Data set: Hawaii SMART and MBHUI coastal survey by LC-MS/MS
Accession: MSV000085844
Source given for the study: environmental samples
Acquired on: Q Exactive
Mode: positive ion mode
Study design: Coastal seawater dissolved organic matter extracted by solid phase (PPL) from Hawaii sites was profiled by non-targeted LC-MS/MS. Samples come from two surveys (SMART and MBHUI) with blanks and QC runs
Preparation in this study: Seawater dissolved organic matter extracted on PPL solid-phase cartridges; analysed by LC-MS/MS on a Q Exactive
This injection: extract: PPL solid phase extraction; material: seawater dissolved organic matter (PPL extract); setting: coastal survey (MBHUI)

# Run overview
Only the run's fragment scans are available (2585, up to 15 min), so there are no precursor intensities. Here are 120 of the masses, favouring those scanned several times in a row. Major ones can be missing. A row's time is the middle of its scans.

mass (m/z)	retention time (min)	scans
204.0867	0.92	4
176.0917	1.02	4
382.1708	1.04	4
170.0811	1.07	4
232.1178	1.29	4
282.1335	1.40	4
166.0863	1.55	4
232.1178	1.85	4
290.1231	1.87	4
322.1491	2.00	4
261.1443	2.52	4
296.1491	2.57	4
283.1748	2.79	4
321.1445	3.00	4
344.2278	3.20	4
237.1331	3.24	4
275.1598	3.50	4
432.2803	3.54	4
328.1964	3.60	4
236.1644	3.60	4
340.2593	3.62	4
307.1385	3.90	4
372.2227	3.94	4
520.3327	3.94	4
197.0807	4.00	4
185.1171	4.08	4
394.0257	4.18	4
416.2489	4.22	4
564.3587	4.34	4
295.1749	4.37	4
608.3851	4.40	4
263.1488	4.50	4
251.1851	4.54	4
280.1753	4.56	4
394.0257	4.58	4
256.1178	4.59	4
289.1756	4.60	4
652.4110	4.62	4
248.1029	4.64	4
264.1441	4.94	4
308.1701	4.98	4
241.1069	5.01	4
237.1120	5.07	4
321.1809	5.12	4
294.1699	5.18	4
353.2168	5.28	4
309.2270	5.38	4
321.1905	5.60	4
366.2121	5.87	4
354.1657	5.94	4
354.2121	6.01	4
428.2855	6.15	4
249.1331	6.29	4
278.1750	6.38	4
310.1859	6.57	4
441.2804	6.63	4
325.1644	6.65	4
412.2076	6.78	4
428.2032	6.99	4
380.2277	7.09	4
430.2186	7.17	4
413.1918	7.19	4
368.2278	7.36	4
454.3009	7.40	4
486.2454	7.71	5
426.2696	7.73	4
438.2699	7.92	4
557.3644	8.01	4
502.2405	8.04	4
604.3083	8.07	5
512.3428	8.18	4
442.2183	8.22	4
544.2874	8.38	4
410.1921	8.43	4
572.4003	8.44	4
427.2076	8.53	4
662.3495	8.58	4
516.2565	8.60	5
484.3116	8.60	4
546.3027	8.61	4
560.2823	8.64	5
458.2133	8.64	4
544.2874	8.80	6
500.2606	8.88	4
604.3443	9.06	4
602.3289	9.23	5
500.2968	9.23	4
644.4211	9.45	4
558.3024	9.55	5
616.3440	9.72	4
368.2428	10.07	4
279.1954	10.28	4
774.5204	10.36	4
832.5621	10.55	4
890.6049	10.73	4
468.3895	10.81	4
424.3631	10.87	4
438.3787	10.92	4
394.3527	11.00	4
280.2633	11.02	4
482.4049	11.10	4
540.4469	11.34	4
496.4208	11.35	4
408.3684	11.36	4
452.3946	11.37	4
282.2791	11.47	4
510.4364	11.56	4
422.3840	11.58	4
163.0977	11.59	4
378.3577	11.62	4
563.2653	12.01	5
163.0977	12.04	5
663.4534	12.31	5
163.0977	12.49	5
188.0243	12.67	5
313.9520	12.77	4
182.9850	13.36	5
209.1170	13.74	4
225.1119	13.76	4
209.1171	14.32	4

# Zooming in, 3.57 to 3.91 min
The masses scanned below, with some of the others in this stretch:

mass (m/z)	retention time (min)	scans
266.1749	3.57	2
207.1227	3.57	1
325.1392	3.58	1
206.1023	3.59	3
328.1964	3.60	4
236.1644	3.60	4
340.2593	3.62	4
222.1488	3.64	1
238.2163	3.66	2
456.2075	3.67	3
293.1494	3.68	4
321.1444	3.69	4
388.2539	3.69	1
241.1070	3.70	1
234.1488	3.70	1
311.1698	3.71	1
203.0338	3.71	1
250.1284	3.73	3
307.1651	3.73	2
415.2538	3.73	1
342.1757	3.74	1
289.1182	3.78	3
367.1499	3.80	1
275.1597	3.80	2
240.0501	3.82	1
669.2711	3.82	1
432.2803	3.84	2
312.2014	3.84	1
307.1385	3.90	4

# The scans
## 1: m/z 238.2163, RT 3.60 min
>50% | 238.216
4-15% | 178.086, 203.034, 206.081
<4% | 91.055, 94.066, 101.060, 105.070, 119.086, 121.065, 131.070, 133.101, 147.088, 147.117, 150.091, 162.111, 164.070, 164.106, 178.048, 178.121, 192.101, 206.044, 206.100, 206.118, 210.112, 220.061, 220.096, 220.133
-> Assigned ions: 121.065 C8H9O+, 119.086 C9H11+, 105.070 C8H9+, 94.066 C6H8N+, 91.055 C7H7+. Best ion formula, uncertain: C15H28NO+.

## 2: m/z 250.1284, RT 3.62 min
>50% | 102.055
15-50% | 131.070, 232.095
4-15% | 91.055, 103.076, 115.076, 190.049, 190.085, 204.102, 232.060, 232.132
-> Assigned product ions: 131.070 C6H11O3+, 102.055 C4H8NO2+, 91.055 C7H7+. Likely formula C10H19NO6 ([M+H]+, ion C10H20NO6+).

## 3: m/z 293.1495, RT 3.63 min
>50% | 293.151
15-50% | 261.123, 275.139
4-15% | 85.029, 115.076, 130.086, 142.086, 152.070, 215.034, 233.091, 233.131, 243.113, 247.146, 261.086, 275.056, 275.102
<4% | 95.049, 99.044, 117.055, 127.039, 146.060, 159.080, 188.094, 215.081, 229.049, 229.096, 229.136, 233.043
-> Fragment formulas: 261.123 C14H17N2O3+, 243.113 C14H15N2O2+. Ion formula C15H21N2O4+; adduct and structure open.

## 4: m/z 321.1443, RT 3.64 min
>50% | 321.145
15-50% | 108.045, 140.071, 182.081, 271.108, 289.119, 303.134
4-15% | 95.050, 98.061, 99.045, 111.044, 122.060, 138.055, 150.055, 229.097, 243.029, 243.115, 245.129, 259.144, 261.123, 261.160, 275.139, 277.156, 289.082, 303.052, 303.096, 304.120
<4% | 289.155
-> Peaks explained: 303.134 C16H19N2O4+, 289.119 C15H17N2O4+, 182.081 C9H12NO3+. Ion formula C16H21N2O5+; adduct and structure open.

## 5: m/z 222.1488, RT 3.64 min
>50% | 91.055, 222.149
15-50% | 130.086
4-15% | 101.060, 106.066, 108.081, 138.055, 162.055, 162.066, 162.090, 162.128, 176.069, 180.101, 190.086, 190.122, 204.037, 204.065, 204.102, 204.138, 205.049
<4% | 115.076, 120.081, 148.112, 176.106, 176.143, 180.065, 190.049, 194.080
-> Fragments: 190.122 C12H16NO+, 138.055 C7H8NO2+, 130.086 C6H12NO2+, 108.081 C7H10N+, 106.066 C7H8N+, 91.055 C7H7+. Ion formula C13H20NO2+; adduct and structure open.

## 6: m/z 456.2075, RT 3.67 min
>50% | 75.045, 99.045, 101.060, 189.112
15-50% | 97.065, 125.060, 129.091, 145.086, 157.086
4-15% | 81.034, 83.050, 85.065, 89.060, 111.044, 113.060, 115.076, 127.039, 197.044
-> Best ion formula, uncertain: C18H34NO12+.

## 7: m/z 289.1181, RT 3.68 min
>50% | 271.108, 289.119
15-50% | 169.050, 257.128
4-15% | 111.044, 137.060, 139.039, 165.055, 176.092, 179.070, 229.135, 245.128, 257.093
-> Fragments: 271.108 C15H15N2O3+, 169.050 C8H9O4+. Ion formula C15H17N2O4+; adduct and structure open.

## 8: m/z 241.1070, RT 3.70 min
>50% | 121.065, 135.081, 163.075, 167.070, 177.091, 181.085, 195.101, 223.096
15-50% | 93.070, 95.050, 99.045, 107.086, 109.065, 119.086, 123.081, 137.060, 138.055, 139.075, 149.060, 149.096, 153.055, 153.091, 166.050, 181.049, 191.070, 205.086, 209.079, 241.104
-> Ion formula C12H17O5+; adduct and structure open.

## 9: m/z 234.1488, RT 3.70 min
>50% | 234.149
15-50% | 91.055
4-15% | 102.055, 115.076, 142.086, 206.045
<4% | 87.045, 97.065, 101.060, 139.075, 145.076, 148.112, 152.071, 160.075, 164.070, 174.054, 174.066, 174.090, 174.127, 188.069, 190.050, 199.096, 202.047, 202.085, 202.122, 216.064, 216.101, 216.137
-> Fragment formulas: 142.086 C7H12NO2+, 115.076 C6H11O2+, 102.055 C4H8NO2+, 91.055 C7H7+. Ion formula C14H20NO2+; adduct and structure open.

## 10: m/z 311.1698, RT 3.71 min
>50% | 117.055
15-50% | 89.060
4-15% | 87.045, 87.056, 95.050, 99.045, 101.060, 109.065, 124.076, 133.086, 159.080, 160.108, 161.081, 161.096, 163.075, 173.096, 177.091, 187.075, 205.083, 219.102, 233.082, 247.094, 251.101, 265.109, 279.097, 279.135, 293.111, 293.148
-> Fragments: 133.086 C6H13O3+, 117.055 C5H9O3+, 89.060 C4H9O2+. Tentatively COC(=O)COCCOCCOCCOCCOCCO or a related isomer (C13H26O8, [M+H]+).
Possible structures for C13H26O8 [M+H]+ (probability):
0.20 COC(=O)COCCOCCOCCOCCOCCO
0.80 not listed

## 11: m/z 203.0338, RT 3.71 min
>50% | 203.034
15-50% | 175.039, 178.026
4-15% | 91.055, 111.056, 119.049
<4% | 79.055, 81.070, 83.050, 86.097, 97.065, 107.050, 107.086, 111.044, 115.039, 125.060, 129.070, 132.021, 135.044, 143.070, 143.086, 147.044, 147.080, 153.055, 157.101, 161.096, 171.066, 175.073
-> Assigned product ions: 175.039 C10H7O3+, 119.049 C8H7O+. Ion formula C11H7O4+; adduct and structure open.

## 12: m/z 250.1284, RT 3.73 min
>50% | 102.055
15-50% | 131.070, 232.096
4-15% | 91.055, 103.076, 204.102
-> Assigned product ions: 131.070 C6H11O3+, 103.076 C5H11O2+, 102.055 C4H8NO2+. Likely formula C10H19NO6 ([M+H]+, ion C10H20NO6+).

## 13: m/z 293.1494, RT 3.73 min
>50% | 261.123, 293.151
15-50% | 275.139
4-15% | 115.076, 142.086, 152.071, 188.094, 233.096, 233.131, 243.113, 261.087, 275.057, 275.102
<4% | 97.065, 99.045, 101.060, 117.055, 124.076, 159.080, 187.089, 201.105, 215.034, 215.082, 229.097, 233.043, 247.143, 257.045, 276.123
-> Ion formula C15H21N2O4+; adduct and structure open.

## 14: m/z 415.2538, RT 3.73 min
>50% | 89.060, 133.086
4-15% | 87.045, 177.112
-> Assigned product ions: 177.112 C8H17O4+, 133.086 C6H13O3+, 89.060 C4H9O2+, 87.045 C4H7O2+. [M+H]+ of C18H38O10, probably Nonaethylene glycol, OCCOCCOCCOCCOCCOCCOCCOCCOCCO. Likely class: Organooxygen compounds.
Possible structures for C18H38O10 [M+H]+ (probability):
0.90 Nonaethylene glycol, OCCOCCOCCOCCOCCOCCOCCOCCOCCO
0.10 not listed

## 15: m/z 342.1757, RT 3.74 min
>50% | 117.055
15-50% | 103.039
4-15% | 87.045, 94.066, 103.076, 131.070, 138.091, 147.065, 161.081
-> Fragment formulas: 117.055 C5H9O3+, 103.039 C4H7O3+, 87.045 C4H7O2+. Likely formula C13H24O9 ([M+NH4]+, ion C13H28NO9+). Likely class: Carboxylic acids and derivatives.
Possible structures for C13H24O9 [M+NH4]+ (probability):
0.48 COC(=O)COCCOCCOCCOCCOCC(=O)O
0.52 not listed

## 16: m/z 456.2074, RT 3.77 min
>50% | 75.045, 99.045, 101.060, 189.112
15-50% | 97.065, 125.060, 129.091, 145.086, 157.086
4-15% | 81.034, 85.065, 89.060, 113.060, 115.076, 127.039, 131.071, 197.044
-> Fragments: 101.060 C5H9O2+, 99.045 C5H7O2+, 75.045 C3H7O2+. Best ion formula, uncertain: C18H34NO12+.

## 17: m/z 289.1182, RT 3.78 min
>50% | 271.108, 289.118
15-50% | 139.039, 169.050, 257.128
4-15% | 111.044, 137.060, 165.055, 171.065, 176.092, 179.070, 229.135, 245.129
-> Assigned ions: 271.108 C15H15N2O3+, 169.050 C8H9O4+, 139.039 C7H7O3+, 137.060 C8H9O2+. Ion formula C15H17N2O4+; adduct and structure open.

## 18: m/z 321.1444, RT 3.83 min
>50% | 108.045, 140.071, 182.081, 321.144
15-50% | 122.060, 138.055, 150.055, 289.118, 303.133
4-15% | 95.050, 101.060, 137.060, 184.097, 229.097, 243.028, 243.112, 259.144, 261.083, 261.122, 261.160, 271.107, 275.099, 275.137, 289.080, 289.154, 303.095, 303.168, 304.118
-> Assigned ions: 182.081 C9H12NO3+, 140.071 C7H10NO2+, 108.045 C6H6NO+. Ion formula C16H21N2O5+; adduct and structure open.

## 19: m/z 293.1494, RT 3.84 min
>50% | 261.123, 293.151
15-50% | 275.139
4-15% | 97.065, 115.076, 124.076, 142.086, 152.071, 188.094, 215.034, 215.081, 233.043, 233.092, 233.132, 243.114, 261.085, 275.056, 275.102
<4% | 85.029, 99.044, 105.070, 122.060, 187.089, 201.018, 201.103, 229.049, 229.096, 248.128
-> Ion formula C15H21N2O4+; adduct and structure open.

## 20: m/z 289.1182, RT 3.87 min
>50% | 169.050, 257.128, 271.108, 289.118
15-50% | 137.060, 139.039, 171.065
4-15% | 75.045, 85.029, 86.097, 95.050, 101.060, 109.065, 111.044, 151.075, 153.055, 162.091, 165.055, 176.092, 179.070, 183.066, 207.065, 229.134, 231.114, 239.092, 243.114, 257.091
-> Assigned ions: 271.108 C15H15N2O3+, 169.050 C8H9O4+, 139.039 C7H7O3+. Ion formula C15H17N2O4+; adduct and structure open.

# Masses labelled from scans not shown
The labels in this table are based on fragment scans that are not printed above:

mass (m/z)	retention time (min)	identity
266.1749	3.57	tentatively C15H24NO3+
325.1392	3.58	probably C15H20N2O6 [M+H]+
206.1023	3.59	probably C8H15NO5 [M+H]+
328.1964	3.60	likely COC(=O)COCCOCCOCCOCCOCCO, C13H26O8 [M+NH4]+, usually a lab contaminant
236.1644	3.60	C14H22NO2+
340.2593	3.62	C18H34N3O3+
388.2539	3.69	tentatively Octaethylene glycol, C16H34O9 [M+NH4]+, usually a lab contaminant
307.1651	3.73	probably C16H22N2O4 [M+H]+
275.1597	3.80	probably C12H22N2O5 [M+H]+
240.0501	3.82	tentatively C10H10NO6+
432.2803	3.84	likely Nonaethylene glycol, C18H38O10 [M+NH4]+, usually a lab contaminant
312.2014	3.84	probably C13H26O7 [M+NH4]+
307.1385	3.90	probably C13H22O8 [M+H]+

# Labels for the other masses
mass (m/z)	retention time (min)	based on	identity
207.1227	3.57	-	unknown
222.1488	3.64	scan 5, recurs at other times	C13H20NO2+ (perhaps background, or a peak's tail)
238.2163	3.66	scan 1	tentatively C15H28NO+
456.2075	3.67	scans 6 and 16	tentatively C18H34NO12+
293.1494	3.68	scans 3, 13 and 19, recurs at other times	C15H21N2O4+ (perhaps background, or a peak's tail)
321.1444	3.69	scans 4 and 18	C16H21N2O5+
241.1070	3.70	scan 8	C12H17O5+
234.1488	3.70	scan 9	C14H20NO2+
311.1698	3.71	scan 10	tentatively COC(=O)COCCOCCOCCOCCOCCO or an isomer, C13H26O8 [M+H]+, usually a lab contaminant
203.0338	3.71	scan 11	C11H7O4+
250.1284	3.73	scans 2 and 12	probably C10H19NO6 [M+H]+
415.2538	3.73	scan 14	likely Nonaethylene glycol, C18H38O10 [M+H]+, usually a lab contaminant
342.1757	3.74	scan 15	probably C13H24O9 [M+NH4]+
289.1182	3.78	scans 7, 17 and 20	C15H17N2O4+
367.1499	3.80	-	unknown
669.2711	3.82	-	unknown